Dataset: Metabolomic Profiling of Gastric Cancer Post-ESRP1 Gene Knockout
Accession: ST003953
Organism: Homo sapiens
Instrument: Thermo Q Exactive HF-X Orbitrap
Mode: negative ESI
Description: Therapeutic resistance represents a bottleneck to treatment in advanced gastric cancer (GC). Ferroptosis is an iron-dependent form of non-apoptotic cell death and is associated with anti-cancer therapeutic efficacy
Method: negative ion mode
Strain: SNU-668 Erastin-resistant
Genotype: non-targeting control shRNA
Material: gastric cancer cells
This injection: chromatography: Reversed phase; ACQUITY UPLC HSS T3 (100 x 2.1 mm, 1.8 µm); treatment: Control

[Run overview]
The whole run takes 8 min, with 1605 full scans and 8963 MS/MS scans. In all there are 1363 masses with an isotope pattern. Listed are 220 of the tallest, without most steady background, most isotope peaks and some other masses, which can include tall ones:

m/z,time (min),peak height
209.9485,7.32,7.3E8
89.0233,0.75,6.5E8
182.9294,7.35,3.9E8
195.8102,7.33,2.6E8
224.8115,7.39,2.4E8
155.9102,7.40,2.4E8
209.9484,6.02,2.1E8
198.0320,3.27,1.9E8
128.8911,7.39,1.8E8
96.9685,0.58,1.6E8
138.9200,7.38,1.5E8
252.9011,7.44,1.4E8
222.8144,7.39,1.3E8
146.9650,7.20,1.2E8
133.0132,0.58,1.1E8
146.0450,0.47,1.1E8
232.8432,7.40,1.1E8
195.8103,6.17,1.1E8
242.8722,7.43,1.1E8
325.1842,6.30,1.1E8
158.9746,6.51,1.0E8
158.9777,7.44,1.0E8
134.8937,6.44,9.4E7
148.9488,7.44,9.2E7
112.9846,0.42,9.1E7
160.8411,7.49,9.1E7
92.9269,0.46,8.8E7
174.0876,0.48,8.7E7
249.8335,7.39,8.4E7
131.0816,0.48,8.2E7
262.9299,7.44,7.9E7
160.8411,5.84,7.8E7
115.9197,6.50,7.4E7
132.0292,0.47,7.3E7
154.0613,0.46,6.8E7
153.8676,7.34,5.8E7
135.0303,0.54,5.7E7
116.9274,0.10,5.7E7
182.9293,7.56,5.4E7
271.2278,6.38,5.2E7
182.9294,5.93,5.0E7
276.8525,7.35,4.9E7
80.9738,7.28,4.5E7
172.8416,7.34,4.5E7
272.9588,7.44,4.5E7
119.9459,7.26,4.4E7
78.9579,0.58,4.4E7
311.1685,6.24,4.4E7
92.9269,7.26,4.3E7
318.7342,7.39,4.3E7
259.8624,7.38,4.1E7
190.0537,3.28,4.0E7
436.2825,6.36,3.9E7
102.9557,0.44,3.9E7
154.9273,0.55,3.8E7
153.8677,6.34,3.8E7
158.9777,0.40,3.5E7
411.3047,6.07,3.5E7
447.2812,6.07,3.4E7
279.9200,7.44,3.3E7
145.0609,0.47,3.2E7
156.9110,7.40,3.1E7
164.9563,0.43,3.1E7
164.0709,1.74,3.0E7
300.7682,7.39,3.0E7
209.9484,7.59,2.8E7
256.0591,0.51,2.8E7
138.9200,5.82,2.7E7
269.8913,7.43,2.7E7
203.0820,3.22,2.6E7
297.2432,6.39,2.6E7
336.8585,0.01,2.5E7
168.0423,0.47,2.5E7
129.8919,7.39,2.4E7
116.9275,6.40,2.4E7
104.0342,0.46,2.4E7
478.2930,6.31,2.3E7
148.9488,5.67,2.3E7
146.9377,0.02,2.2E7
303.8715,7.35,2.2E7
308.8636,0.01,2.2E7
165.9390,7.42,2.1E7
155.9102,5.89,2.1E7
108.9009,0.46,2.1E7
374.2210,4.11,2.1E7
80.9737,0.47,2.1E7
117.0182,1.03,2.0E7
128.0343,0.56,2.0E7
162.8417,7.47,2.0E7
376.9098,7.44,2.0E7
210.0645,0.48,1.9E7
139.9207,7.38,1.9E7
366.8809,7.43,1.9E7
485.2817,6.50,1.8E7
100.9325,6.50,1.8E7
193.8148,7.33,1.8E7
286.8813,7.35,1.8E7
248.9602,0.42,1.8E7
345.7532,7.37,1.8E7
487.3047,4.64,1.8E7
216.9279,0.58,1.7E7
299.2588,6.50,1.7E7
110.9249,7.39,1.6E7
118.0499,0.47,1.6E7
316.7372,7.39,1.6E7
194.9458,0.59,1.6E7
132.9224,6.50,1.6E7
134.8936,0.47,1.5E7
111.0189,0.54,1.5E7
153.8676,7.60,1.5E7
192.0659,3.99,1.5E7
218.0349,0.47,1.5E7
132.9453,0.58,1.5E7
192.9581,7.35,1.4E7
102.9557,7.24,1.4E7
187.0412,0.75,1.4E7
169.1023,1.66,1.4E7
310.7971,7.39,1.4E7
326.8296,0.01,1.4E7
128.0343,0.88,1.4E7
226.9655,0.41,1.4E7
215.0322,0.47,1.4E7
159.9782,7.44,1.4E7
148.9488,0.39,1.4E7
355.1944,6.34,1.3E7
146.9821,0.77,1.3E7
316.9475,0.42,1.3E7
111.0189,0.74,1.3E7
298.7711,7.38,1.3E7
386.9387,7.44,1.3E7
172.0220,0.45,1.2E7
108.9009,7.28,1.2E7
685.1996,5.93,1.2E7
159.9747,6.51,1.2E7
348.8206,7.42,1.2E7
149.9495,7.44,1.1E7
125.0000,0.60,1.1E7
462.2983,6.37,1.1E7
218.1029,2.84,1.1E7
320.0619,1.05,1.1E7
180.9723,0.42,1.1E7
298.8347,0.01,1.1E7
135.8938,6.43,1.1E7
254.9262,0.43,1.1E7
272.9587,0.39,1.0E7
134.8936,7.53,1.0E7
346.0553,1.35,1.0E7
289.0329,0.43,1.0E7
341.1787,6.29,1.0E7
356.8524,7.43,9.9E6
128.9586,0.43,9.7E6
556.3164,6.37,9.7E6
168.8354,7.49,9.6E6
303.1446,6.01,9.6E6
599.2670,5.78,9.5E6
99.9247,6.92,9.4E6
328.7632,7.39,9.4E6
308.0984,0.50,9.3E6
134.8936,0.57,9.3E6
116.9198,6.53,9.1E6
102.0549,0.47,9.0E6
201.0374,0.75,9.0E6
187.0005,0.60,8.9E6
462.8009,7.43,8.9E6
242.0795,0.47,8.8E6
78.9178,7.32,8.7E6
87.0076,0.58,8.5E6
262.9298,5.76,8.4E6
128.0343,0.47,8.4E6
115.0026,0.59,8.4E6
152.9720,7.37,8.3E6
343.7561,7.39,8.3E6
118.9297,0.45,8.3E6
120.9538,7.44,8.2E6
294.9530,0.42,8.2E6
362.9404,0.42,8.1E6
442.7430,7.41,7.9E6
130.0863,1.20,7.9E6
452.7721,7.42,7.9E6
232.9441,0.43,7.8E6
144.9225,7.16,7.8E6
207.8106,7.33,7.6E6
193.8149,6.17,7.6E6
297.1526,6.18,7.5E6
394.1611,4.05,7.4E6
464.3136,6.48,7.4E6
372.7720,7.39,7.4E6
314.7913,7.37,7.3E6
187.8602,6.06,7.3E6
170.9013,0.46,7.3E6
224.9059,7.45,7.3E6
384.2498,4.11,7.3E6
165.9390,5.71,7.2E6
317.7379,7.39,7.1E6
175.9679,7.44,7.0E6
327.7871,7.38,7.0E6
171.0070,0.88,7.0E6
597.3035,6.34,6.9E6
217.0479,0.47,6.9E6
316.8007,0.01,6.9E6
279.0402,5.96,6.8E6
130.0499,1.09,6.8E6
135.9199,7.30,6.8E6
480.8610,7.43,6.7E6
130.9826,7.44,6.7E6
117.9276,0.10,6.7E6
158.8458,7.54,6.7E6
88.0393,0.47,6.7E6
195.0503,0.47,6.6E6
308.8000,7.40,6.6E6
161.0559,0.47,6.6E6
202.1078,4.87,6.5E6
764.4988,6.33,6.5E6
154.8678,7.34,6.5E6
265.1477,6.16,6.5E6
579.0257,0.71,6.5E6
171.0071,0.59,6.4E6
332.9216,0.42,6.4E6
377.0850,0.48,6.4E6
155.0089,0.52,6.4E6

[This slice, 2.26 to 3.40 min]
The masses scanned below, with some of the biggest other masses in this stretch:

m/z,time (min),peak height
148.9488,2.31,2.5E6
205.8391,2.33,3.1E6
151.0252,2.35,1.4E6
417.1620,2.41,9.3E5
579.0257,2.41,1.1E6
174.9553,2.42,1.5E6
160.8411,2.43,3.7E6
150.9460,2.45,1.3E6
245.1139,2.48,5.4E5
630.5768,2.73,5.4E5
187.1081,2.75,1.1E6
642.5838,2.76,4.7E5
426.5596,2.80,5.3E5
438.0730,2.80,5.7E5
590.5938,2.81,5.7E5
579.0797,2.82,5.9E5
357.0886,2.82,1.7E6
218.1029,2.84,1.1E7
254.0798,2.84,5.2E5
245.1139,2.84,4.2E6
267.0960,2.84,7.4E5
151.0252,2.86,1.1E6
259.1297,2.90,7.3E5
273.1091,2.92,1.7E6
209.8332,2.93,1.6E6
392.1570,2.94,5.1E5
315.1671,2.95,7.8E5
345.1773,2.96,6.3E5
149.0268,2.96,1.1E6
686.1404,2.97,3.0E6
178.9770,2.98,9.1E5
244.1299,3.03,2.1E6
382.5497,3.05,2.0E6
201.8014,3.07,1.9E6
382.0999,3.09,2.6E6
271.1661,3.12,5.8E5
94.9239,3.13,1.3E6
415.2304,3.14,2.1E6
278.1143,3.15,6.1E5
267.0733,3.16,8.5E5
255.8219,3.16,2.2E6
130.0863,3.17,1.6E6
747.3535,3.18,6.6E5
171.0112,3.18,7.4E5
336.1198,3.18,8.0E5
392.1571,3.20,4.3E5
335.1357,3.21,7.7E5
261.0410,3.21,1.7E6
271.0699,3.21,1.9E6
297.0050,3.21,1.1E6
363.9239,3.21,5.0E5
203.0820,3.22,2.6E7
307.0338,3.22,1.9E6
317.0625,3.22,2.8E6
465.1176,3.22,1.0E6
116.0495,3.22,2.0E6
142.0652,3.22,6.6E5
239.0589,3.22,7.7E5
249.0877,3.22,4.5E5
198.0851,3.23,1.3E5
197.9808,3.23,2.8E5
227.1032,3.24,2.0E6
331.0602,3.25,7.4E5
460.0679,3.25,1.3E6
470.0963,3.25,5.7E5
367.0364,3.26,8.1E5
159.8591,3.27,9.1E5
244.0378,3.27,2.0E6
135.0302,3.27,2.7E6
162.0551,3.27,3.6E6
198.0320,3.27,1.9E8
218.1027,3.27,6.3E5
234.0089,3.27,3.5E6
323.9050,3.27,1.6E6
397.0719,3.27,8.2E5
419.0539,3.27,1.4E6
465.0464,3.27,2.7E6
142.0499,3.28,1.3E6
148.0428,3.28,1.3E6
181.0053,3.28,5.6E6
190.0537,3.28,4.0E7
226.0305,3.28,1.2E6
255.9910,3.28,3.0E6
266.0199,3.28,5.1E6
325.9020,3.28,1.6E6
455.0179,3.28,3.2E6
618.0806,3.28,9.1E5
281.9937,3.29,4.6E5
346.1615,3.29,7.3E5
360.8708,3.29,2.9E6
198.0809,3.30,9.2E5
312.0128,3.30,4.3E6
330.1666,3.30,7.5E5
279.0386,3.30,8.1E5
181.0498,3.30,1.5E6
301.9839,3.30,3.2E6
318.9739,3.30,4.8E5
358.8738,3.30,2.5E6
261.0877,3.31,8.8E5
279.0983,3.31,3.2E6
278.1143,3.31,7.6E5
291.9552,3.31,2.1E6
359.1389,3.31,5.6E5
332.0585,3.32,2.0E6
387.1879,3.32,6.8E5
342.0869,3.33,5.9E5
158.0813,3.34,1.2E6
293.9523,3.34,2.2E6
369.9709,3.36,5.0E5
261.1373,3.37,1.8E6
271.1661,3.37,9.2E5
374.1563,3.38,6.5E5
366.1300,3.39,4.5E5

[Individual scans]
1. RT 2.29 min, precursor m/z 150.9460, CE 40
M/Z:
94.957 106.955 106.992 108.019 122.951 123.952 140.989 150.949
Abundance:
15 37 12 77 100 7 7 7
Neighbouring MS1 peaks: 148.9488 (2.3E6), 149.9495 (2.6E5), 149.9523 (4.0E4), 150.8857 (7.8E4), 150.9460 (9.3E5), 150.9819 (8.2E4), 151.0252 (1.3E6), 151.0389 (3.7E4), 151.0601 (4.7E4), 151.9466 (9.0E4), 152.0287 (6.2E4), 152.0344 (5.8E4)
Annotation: Likely inorganic or metal-containing ion. The spectrum may be mixed.

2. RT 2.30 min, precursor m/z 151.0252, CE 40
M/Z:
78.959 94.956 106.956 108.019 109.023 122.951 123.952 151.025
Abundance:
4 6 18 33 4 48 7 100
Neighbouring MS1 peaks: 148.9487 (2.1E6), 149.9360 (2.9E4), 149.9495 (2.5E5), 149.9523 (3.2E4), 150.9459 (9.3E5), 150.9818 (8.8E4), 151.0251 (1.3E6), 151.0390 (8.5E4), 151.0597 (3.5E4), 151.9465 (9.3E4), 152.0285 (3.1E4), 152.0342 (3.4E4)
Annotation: Likely inorganic or metal-containing ion.

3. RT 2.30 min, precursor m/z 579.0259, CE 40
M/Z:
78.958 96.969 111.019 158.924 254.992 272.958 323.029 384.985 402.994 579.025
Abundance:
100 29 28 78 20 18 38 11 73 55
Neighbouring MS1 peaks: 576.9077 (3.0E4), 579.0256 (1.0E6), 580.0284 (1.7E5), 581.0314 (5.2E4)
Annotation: Likely Uridine 5'-diphosphoglucuronic acid, O=C(O)C1OC(OP(=O)(O)OP(=O)(O)OCC2OC(n3ccc(=O)[nH]c3=O)C(O)C2O)C(O)C(O)C1O or a close isomer (C15H22N2O18P2, [M-H]-). Class: Pyrimidine nucleotides.
Peak formulas, by exact mass: m/z 78.958 O3P- | m/z 96.969 H2O4P- | m/z 111.019 C4H3N2O2- | m/z 323.029 C14H12O7P- | m/z 384.985 C14H11O9P2- | m/z 579.025 C15H21N2O18P2- (precursor)

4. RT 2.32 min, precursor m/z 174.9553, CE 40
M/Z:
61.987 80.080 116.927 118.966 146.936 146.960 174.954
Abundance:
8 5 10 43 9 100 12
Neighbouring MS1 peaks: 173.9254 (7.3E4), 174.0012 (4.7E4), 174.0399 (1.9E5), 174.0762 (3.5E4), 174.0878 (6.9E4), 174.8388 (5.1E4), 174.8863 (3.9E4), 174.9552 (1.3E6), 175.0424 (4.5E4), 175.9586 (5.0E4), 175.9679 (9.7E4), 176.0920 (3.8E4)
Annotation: Probably not a sample metabolite as such: calcium adduct ion, CaC3H3O6-.

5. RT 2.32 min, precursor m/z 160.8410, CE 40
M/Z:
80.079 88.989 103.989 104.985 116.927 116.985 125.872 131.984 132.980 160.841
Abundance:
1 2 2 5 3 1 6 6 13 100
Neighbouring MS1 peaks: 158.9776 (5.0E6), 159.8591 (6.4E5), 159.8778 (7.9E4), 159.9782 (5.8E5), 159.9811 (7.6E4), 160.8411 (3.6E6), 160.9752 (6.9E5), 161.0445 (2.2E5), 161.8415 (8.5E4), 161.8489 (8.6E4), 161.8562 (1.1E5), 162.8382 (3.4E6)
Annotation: Likely inorganic or metal-containing ion.

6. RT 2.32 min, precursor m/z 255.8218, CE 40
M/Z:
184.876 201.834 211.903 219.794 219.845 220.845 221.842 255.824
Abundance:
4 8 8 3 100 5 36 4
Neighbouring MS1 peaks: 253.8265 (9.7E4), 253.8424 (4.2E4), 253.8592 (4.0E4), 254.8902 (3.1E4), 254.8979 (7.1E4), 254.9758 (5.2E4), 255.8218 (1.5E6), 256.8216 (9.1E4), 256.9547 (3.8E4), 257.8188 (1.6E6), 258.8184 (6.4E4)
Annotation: Likely inorganic or metal-containing ion.

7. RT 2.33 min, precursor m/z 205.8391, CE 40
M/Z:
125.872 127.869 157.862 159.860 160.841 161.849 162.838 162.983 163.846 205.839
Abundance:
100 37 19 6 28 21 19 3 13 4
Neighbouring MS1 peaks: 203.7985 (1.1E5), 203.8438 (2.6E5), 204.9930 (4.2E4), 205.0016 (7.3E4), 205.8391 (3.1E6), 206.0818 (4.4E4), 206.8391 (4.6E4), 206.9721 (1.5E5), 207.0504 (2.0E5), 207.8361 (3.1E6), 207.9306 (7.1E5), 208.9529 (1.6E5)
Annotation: Likely inorganic or metal-containing ion.

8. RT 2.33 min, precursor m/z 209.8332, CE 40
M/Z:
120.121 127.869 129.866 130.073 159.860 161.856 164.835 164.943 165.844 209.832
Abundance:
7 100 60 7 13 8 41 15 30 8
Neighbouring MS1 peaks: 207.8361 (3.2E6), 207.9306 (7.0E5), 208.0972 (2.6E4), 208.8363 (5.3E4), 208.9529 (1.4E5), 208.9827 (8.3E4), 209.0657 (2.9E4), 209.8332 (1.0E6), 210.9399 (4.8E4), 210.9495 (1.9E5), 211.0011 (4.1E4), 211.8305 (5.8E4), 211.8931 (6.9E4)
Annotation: Likely inorganic or metal-containing ion.

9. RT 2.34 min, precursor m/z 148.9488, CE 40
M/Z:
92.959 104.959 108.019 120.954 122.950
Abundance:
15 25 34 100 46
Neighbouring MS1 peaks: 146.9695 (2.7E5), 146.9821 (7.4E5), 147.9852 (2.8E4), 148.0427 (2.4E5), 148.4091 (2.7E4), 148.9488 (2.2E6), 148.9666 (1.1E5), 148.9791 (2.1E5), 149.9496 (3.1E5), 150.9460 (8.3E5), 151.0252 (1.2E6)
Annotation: Likely inorganic or metal-containing ion.

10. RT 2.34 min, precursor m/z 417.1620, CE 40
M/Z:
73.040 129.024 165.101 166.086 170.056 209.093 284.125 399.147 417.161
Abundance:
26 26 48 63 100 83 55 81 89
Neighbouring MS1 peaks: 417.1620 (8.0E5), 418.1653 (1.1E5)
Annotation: Likely formula C16H26N4O9 ([M-H]-, ion C16H25N4O9-). Class: Polypeptides. This scan alone may not settle the call.
Peak formulas, by exact mass: m/z 73.040 C2H5N2O- | m/z 166.086 C9H12NO2- | m/z 170.056 C6H8N3O3- | m/z 209.093 C10H13N2O3- | m/z 417.161 C16H25N4O9- (precursor)

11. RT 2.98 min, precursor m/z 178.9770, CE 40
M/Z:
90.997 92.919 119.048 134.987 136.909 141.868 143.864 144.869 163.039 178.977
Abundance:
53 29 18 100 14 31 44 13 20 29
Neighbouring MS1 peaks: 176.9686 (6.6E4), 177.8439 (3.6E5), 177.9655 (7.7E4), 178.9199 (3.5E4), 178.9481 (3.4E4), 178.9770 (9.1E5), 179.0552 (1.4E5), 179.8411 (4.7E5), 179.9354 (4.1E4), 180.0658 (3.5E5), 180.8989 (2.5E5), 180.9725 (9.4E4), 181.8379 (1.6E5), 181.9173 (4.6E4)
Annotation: Likely inorganic or metal-containing ion.

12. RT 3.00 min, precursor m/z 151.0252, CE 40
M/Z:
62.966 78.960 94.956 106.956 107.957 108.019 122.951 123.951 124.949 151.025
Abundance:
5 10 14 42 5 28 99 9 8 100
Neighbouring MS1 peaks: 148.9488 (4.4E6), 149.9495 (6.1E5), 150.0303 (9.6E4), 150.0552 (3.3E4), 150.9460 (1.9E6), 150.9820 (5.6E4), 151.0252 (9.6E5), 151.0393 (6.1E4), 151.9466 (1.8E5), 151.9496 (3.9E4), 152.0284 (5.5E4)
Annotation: Likely inorganic or metal-containing ion. The spectrum may be mixed.

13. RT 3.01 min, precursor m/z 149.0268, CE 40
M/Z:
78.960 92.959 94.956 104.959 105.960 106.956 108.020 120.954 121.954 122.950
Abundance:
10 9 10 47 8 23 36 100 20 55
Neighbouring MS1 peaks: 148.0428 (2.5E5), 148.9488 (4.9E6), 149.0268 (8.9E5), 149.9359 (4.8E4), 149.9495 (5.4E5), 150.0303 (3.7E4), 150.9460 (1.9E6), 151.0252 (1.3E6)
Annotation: Likely inorganic or metal-containing ion. The spectrum may be mixed.

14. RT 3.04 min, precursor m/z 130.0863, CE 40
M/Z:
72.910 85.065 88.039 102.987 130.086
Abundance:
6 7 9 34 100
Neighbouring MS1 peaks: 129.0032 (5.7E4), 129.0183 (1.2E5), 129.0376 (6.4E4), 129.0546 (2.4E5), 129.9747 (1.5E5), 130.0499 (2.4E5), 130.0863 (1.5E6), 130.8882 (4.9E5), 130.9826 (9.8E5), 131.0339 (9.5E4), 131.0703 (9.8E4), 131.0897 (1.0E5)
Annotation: Likely formula C6H13NO2 ([M-H]-, ion C6H12NO2-).

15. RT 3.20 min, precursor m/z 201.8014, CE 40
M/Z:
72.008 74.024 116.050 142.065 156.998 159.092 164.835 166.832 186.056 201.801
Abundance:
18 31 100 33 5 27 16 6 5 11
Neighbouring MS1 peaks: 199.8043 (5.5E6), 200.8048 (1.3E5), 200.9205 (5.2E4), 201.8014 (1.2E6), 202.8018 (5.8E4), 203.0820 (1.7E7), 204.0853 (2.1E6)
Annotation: Not annotated.

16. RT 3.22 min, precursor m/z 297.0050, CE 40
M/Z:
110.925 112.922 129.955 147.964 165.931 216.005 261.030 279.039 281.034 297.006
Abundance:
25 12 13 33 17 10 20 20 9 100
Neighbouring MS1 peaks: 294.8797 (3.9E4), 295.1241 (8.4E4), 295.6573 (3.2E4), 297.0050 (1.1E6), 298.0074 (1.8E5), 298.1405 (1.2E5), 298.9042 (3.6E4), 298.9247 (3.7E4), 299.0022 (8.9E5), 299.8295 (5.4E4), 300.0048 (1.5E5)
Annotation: Likely inorganic or metal-containing ion.

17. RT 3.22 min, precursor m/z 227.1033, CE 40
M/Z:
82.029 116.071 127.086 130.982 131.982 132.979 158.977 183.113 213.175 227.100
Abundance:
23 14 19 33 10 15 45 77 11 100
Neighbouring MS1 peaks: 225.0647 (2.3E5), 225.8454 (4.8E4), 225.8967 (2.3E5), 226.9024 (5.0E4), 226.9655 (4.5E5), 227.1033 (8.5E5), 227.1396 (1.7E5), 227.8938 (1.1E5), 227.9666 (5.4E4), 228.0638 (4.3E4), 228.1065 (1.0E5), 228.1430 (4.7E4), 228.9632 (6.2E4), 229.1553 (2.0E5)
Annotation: Mass differences fit CO2 to 183.113.

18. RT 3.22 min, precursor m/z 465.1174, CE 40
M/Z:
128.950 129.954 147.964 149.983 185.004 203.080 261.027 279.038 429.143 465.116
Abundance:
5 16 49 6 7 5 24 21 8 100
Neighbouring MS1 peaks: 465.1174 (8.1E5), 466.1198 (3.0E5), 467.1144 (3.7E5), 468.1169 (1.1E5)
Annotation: Formula candidates: C21H26ClN4O2S2-, score 0.08.

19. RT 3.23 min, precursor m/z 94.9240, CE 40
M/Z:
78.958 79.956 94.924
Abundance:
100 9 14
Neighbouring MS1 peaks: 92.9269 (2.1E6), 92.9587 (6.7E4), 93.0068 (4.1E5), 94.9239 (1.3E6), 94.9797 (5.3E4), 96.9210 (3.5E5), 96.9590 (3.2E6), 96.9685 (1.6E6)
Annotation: Likely inorganic or metal-containing ion. This scan alone may not settle the call.

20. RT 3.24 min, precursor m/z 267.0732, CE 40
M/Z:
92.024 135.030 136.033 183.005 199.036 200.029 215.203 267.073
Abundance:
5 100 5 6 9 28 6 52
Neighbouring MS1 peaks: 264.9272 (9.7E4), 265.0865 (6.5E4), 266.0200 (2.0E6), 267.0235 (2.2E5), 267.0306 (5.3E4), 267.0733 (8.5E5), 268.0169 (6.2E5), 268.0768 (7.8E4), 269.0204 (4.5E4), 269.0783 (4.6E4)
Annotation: Mass differences fit C5H8O4 to 135.030. Formula candidates: C10H11N4O5-, score 0.63. Top candidate: [M-H]- of C10H12N4O5. Under C10H11N4O5-: fragment formulas: 200.029 C6H6N3O5-, 135.030 C5H3N4O-, 92.024 C4H2N3-.

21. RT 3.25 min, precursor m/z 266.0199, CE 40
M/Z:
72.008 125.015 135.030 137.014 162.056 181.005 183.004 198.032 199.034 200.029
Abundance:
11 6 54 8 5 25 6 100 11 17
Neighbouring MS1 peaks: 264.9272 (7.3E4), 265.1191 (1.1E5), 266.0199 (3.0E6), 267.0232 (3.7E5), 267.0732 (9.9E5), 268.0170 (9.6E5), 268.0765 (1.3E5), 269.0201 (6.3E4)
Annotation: [M-H+HCOONa]- of C9H10ClNO2; best candidate, uncertain: 2-Chloro-phenylalanine, NC(Cc1ccccc1Cl)C(=O)O. Class: Carboxylic acids and derivatives. This ion alone may not settle the call.
Peak formulas, by exact mass: m/z 72.008 C2H2NO2- | m/z 125.015 C7H6Cl- | m/z 137.014 C8H6Cl- | m/z 162.056 C9H8NO2- | m/z 181.005 C9H6ClO2- | m/z 198.032 C9H9ClNO2-

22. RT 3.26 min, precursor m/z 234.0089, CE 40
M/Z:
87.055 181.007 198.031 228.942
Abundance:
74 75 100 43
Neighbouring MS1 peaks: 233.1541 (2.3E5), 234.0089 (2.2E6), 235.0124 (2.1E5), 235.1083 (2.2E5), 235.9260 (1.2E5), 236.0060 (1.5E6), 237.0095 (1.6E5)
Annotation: Elutes with scan 21, and together they fit one molecule, C9H10ClNO2, as [M-H+HCOONa]- there and [M+Cl]- here. So this ion is probably C9H10Cl2NO2-.

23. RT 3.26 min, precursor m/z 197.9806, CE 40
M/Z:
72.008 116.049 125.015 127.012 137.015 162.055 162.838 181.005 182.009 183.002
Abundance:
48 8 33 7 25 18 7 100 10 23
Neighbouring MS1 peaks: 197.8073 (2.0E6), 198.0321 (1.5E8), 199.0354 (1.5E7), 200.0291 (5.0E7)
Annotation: No confident match or formula. The spectrum may be mixed.

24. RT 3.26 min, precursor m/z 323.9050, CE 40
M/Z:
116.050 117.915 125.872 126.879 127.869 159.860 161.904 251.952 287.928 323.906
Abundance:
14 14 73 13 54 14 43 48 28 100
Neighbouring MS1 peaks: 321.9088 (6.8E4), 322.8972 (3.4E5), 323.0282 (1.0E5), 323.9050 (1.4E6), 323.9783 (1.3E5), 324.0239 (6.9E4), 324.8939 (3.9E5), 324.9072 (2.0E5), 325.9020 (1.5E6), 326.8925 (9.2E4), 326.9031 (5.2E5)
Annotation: Likely inorganic or metal-containing ion.

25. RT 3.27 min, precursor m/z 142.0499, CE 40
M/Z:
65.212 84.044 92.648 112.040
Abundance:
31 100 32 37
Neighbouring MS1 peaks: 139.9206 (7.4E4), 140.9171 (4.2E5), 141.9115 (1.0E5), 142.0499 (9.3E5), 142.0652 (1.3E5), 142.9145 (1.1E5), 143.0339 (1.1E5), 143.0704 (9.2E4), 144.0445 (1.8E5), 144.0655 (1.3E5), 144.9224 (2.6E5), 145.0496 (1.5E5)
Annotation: Likely formula C6H9NO3 ([M-H]-, ion C6H8NO3-).
Peak formulas, by exact mass: m/z 84.044 C4H6NO- | m/z 112.040 C5H6NO2-
Candidates for C6H9NO3 [M-H]-, with the chance of each: Acetyl-homoserine lactone, CC(=O)NC1CCOC1=O: 0.23 | N-(2-hydroxyacetyl)-2-methylprop-2-enamide, C=C(C)C(=O)NC(=O)CO: 0.05 | N-[(3S)-3-methyl-2-oxooxolan-3-yl]formamide, CC1(NC=O)CCOC1=O: 0.03 | something else: 0.69

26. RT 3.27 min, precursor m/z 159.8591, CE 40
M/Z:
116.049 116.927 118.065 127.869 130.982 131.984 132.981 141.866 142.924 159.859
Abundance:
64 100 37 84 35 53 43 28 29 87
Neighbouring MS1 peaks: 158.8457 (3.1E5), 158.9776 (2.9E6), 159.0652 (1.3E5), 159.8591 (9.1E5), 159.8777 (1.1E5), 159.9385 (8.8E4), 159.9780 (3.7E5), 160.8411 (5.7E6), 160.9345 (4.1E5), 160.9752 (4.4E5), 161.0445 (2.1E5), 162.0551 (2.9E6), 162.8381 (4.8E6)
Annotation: Likely inorganic or metal-containing ion.

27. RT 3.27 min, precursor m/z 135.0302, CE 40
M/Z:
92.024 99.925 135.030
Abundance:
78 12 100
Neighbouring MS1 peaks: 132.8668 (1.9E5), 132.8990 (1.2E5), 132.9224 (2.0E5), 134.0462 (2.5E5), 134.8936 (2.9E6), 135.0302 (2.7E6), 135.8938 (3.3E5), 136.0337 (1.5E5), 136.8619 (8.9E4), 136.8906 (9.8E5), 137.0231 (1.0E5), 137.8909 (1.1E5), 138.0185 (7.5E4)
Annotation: The ion is C4H7O5-. May be an in-source fragment. The spectrum may be mixed.

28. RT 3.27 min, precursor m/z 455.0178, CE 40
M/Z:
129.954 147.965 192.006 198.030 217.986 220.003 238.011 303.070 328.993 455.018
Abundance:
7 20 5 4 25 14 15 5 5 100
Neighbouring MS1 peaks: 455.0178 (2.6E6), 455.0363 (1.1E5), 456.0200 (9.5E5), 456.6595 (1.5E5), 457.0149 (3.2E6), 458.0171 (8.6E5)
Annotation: Not annotated.

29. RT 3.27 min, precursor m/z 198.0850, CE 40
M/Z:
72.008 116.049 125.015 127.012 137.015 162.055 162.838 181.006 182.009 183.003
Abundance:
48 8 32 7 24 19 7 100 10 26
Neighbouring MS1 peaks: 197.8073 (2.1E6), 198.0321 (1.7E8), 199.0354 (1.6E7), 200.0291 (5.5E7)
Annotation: Unknown. The spectrum may be mixed.

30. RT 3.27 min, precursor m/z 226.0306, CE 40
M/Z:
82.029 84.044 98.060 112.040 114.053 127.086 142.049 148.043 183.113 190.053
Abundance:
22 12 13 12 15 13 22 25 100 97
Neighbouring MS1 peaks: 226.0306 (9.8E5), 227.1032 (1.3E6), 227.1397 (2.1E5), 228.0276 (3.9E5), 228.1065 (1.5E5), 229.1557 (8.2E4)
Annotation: The ion is C7H13ClNO3S-. Class: Carboxylic acids and derivatives.
Peak formulas, by exact mass: m/z 82.029 C4H4NO- | m/z 84.044 C4H6NO- | m/z 98.060 C5H8NO- | m/z 112.040 C5H6NO2- | m/z 142.049 C6H8NO3- | m/z 148.043 C5H10NO2S- | m/z 190.053 C7H12NO3S-

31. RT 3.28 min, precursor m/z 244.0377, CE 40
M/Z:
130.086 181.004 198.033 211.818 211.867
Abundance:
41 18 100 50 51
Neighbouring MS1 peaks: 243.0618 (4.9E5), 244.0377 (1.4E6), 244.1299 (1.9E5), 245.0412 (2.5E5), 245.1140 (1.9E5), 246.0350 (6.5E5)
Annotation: Appears at about the same time as scan 21, and together they fit one molecule, C9H10ClNO2, as [M-H+HCOONa]- there and [M+HCOO]- here. The ion is then C10H11ClNO4-.

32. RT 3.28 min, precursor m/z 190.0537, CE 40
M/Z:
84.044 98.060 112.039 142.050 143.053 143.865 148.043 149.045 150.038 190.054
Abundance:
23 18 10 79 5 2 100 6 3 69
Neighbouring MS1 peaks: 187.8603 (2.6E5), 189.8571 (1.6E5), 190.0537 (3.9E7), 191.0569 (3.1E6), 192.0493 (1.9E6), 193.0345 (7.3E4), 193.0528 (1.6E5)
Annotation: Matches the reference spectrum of N-acetyl-dl-methionine. Formula C7H13NO3S, ion [M-H]-, structure CSCCC(NC(C)=O)C(=O)O. No standard was run, so an isomer is possible. (Organic acids and derivatives / Carboxylic acids and derivatives).
Peak formulas, by exact mass: m/z 84.044 C4H6NO- | m/z 98.060 C5H8NO- | m/z 112.039 C5H6NO2- | m/z 142.050 C6H8NO3- | m/z 148.043 C5H10NO2S- | m/z 190.054 C7H12NO3S- (precursor)

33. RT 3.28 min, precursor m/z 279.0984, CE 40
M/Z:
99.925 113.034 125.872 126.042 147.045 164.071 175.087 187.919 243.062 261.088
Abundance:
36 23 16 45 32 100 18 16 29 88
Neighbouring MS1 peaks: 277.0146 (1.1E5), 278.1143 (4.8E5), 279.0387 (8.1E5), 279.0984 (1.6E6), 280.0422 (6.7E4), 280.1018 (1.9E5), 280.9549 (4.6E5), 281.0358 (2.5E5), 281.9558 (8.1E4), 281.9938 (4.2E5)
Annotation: Tentatively Asp-Phe, NC(CC(=O)O)C(=O)NC(Cc1ccccc1)C(=O)O or a related isomer (C13H16N2O5, [M-H]-). This scan alone may not settle the call.
Peak formulas, by exact mass: m/z 113.034 C4H5N2O2- | m/z 126.042 C5H6N2O2-• | m/z 147.045 C9H7O2- | m/z 164.071 C9H10NO2- | m/z 175.087 C10H11N2O-
Candidates for C13H16N2O5 [M-H]-, with the chance of each: Asp-Phe, NC(CC(=O)O)C(=O)NC(Cc1ccccc1)C(=O)O: 0.43 | H-phe-asp-oh, NC(Cc1ccccc1)C(=O)NC(CC(=O)O)C(=O)O: 0.05 | something else: 0.52

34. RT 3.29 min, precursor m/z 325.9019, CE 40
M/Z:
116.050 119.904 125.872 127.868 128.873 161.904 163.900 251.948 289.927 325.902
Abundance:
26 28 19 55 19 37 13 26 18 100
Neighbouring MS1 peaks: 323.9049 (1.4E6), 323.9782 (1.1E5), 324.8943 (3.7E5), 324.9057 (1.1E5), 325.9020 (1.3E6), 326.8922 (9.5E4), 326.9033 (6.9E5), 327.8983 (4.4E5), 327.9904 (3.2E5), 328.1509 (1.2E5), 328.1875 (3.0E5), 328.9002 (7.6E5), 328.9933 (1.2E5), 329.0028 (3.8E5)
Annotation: Likely inorganic or metal-containing ion.

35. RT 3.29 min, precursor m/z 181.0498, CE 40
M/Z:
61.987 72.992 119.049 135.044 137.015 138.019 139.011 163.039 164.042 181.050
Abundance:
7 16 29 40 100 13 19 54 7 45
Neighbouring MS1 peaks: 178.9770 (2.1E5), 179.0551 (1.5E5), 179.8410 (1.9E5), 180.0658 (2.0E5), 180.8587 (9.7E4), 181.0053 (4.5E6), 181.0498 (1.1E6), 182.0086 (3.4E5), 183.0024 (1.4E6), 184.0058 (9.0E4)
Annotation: The ion is C9H9O4-. Class: Phenylpropanoic acids. The spectrum may be mixed.
Peak formulas, by exact mass: m/z 72.992 C2HO3- | m/z 119.049 C8H7O- | m/z 135.044 C8H7O2- | m/z 163.039 C9H7O3- | m/z 181.050 C9H9O4- (precursor)

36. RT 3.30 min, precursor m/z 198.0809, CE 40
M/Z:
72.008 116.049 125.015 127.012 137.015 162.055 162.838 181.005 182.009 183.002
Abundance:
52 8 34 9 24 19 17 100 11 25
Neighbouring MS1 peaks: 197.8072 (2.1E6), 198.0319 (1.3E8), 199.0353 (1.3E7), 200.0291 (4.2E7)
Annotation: Unassigned. The spectrum may be mixed.

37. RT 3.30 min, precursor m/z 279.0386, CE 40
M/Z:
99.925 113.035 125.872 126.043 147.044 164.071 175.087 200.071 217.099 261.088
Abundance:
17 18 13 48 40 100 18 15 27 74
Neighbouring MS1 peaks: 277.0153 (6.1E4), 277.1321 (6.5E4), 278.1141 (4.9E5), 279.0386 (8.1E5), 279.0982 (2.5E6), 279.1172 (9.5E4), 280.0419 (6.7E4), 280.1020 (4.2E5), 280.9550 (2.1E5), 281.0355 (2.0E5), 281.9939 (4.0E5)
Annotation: Likely inorganic or metal-containing ion. This scan alone may not settle the call. The spectrum may be mixed.

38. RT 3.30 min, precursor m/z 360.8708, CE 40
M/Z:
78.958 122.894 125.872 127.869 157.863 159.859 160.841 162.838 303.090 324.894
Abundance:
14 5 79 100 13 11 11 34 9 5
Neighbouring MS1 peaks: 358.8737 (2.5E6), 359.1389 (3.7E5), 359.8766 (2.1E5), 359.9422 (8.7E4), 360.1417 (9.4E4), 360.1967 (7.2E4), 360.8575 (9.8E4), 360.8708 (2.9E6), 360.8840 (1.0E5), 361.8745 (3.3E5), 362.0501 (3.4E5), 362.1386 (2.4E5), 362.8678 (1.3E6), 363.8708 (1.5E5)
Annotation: Likely inorganic or metal-containing ion.

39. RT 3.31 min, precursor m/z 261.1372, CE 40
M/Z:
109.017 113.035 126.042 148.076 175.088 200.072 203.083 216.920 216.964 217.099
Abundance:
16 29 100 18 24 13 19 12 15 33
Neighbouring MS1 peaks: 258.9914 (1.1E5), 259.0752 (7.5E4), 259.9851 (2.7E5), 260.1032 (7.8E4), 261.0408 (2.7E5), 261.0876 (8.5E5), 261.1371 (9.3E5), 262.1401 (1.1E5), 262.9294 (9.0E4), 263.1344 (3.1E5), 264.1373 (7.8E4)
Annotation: Likely inorganic or metal-containing ion. This scan alone may not settle the call. The spectrum may be mixed.

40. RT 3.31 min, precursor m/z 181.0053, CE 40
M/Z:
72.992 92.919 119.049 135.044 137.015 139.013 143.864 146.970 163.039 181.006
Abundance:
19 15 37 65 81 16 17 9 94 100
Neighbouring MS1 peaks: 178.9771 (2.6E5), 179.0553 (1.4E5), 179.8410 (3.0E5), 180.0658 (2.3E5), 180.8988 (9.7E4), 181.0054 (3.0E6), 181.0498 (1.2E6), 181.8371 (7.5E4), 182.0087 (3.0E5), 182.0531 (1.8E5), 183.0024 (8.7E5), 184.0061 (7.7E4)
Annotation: Appears at about the same time as scan 21, whose fragments include this mass, so it may be a piece formed before the scan. Going by this scan only: Tentative composition C9H6ClO2-. May be an in-source fragment.

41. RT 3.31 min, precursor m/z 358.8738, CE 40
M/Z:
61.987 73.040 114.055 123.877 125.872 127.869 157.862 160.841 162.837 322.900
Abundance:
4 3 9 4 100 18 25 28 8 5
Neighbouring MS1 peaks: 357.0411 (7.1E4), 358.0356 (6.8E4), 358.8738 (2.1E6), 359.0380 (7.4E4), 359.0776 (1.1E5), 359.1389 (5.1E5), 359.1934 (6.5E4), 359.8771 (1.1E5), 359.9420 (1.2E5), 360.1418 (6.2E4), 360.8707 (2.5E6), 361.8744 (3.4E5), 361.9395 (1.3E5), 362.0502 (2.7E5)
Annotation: Likely inorganic or metal-containing ion.

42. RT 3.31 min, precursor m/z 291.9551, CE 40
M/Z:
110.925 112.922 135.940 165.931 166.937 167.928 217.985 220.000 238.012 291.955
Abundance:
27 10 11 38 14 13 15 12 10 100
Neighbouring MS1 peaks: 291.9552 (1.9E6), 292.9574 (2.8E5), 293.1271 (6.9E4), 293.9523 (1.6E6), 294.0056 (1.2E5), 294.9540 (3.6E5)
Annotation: Likely inorganic or metal-containing ion.

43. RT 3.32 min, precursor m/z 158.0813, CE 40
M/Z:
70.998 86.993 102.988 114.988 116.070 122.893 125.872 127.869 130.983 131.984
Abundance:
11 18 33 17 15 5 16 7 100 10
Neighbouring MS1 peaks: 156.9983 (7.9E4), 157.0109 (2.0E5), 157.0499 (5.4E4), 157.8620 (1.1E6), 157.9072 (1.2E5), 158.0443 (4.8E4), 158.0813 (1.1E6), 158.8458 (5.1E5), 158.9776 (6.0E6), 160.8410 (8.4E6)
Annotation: No annotation. The spectrum may be mixed.

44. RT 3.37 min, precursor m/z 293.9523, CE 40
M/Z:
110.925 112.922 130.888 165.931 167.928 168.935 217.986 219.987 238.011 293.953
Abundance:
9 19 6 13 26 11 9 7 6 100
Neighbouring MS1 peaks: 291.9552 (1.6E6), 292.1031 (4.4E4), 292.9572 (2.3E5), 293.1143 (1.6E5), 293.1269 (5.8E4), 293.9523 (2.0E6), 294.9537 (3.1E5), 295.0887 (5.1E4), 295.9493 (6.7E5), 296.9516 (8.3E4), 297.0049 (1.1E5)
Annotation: Likely inorganic or metal-containing ion.

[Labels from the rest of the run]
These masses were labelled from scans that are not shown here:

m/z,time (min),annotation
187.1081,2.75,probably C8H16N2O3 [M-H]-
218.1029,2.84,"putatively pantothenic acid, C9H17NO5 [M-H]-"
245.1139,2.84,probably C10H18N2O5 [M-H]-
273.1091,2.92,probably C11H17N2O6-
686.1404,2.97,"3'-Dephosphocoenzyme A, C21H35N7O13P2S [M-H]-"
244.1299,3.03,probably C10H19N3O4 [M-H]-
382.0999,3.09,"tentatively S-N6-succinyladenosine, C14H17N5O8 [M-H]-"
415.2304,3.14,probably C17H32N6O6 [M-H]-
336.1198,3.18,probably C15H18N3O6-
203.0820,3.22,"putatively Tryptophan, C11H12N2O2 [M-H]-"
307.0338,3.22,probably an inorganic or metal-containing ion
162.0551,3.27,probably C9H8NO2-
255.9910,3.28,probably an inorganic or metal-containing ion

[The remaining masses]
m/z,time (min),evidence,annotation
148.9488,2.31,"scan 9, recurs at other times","probably an inorganic or metal-containing ion (perhaps background, or a peak's tail)"
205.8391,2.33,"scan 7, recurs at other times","probably an inorganic or metal-containing ion (perhaps background, or a peak's tail)"
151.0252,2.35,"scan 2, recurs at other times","probably an inorganic or metal-containing ion (perhaps background, or a peak's tail)"
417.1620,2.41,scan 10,probably C16H26N4O9 [M-H]-
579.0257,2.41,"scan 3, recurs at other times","likely Uridine 5'-diphosphoglucuronic acid or an isomer, C15H22N2O18P2 [M-H]- (perhaps background, or a peak's tail)"
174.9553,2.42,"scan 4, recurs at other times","probably a calcium adduct ion (perhaps background, or a peak's tail)"
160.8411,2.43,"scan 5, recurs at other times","probably an inorganic or metal-containing ion (perhaps background, or a peak's tail)"
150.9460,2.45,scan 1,probably an inorganic or metal-containing ion
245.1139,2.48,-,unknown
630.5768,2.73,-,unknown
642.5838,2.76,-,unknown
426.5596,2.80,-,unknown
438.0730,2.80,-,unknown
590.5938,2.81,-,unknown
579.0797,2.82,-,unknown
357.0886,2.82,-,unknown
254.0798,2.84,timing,probably [M+Cl]- of the molecule that gives 218.1029 (putatively pantothenic acid)
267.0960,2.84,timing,probably [M+Na-2H]- of the molecule that gives 245.1139 (C10H18N2O5)
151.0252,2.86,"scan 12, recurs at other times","probably an inorganic or metal-containing ion (perhaps background, or a peak's tail)"
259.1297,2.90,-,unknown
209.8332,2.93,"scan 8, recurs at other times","probably an inorganic or metal-containing ion (perhaps background, or a peak's tail)"
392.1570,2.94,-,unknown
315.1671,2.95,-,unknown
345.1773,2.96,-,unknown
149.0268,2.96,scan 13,probably an inorganic or metal-containing ion
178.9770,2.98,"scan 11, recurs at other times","probably an inorganic or metal-containing ion (perhaps background, or a peak's tail)"
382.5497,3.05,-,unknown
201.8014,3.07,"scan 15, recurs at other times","unknown (perhaps background, or a peak's tail)"
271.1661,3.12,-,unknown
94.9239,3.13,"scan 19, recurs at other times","probably an inorganic or metal-containing ion (perhaps background, or a peak's tail)"
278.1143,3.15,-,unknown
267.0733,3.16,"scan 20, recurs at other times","unknown (perhaps background, or a peak's tail)"
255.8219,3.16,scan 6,probably an inorganic or metal-containing ion
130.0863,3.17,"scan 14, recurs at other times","probably C6H13NO2 [M-H]- (perhaps background, or a peak's tail)"
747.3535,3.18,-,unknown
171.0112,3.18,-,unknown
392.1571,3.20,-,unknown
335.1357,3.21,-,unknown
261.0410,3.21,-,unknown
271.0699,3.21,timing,probably [M-H+HCOONa]- of the molecule that gives 203.0820 (putatively Tryptophan)
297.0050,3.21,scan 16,probably an inorganic or metal-containing ion
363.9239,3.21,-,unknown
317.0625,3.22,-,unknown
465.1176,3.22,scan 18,unknown
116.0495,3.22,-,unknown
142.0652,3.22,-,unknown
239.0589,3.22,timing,probably [M+Cl]- of the molecule that gives 203.0820 (putatively Tryptophan)
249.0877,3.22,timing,probably [M+HCOO]- of the molecule that gives 203.0820 (putatively Tryptophan)
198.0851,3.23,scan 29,unknown
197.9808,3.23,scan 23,unknown
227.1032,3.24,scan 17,unknown
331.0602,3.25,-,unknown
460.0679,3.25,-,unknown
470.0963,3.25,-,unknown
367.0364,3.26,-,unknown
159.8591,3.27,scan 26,probably an inorganic or metal-containing ion
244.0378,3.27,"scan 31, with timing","probably [M+HCOO]- of the molecule that gives 266.0199 (tentatively 2-Chloro-phenylalanine), often an added standard"
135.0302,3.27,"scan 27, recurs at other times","probably C4H7O5- (the spectrum may be mixed) (perhaps background, or a peak's tail)"
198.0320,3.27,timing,"probably [M-H]- of the molecule that gives 266.0199 (tentatively 2-Chloro-phenylalanine), often an added standard"
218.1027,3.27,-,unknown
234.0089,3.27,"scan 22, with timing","probably [M+Cl]- of the molecule that gives 266.0199 (tentatively 2-Chloro-phenylalanine), often an added standard"
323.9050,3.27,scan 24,probably an inorganic or metal-containing ion
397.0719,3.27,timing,"probably [2M-H]- of the molecule that gives 266.0199 (tentatively 2-Chloro-phenylalanine), often an added standard"
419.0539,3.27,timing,"probably [2M+Na-2H]- of the molecule that gives 266.0199 (tentatively 2-Chloro-phenylalanine), often an added standard"
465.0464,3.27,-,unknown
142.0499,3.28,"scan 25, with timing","C6H8NO3-, probably an in-source fragment of the molecule that gives 190.0537 (putatively N-acetyl-dl-methionine)"
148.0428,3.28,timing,probably an in-source fragment of the molecule that gives 190.0537 (putatively N-acetyl-dl-methionine)
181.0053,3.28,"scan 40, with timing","C9H6ClO2-, probably an in-source fragment of the molecule that gives 266.0199 (tentatively 2-Chloro-phenylalanine), often an added standard"
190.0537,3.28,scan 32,"putatively N-acetyl-dl-methionine, C7H13NO3S [M-H]-"
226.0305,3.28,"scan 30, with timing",probably [M+Cl]- of the molecule that gives 190.0537 (putatively N-acetyl-dl-methionine)
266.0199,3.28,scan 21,"tentatively 2-Chloro-phenylalanine, C9H10ClNO2 [M-H+HCOONa]-, often an added standard"
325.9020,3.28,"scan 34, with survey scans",probably an isotope peak of 323.9050
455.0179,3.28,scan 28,unknown
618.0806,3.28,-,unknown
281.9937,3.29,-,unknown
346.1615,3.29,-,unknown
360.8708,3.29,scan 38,probably an inorganic or metal-containing ion
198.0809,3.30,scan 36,unknown
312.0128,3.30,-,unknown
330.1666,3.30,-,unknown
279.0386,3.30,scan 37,probably an inorganic or metal-containing ion
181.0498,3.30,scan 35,C9H9O4- (the spectrum may be mixed)
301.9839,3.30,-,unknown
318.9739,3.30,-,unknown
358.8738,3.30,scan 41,probably an inorganic or metal-containing ion
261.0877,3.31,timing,probably [M-H-H2O]- of the molecule that gives 279.0983 (tentatively Asp-Phe or an isomer)
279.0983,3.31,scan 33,"tentatively Asp-Phe or an isomer, C13H16N2O5 [M-H]-"
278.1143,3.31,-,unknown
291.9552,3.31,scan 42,probably an inorganic or metal-containing ion
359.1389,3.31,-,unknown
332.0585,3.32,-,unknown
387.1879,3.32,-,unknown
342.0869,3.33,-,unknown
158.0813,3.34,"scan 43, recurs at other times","unknown (perhaps background, or a peak's tail)"
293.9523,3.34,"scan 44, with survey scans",probably an isotope peak of 291.9552
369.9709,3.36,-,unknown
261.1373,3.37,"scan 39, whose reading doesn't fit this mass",unknown
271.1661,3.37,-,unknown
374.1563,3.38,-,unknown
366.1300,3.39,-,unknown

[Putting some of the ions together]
- At 2.84 min, 2 masses probably come from one molecule, putatively pantothenic acid (C9H17NO5): 218.1029 [M-H]- and 254.0798 [M+Cl]-.
- At 2.84 min, 2 masses probably come from one molecule, C10H18N2O5: 245.1139 [M-H]- and 267.0960 [M+Na-2H]-.
- At 3.22 min, 4 masses probably come from one molecule, putatively Tryptophan (C11H12N2O2): 203.0820 [M-H]-, 249.0877 [M+HCOO]-, 239.0589 [M+Cl]- and 271.0699 [M-H+HCOONa]-.
- At 3.28 min, 4 masses probably come from one molecule, putatively N-acetyl-dl-methionine (C7H13NO3S): 190.0537 [M-H]-, 226.0305 [M+Cl]-, 142.0499 fragment and 148.0428 fragment.
- At 3.28 min, 7 masses probably come from one molecule, tentatively 2-Chloro-phenylalanine (C9H10ClNO2), often an added standard: 266.0199 [M-H+HCOONa]-, 198.0320 [M-H]-, 244.0378 [M+HCOO]-, 234.0089 [M+Cl]-, 397.0719 [2M-H]-, 419.0539 [2M+Na-2H]- and 181.0053 fragment.
- At 3.31 min, 2 masses probably come from one molecule, tentatively Asp-Phe or an isomer (C13H16N2O5): 279.0983 [M-H]- and 261.0877 [M-H-H2O]-.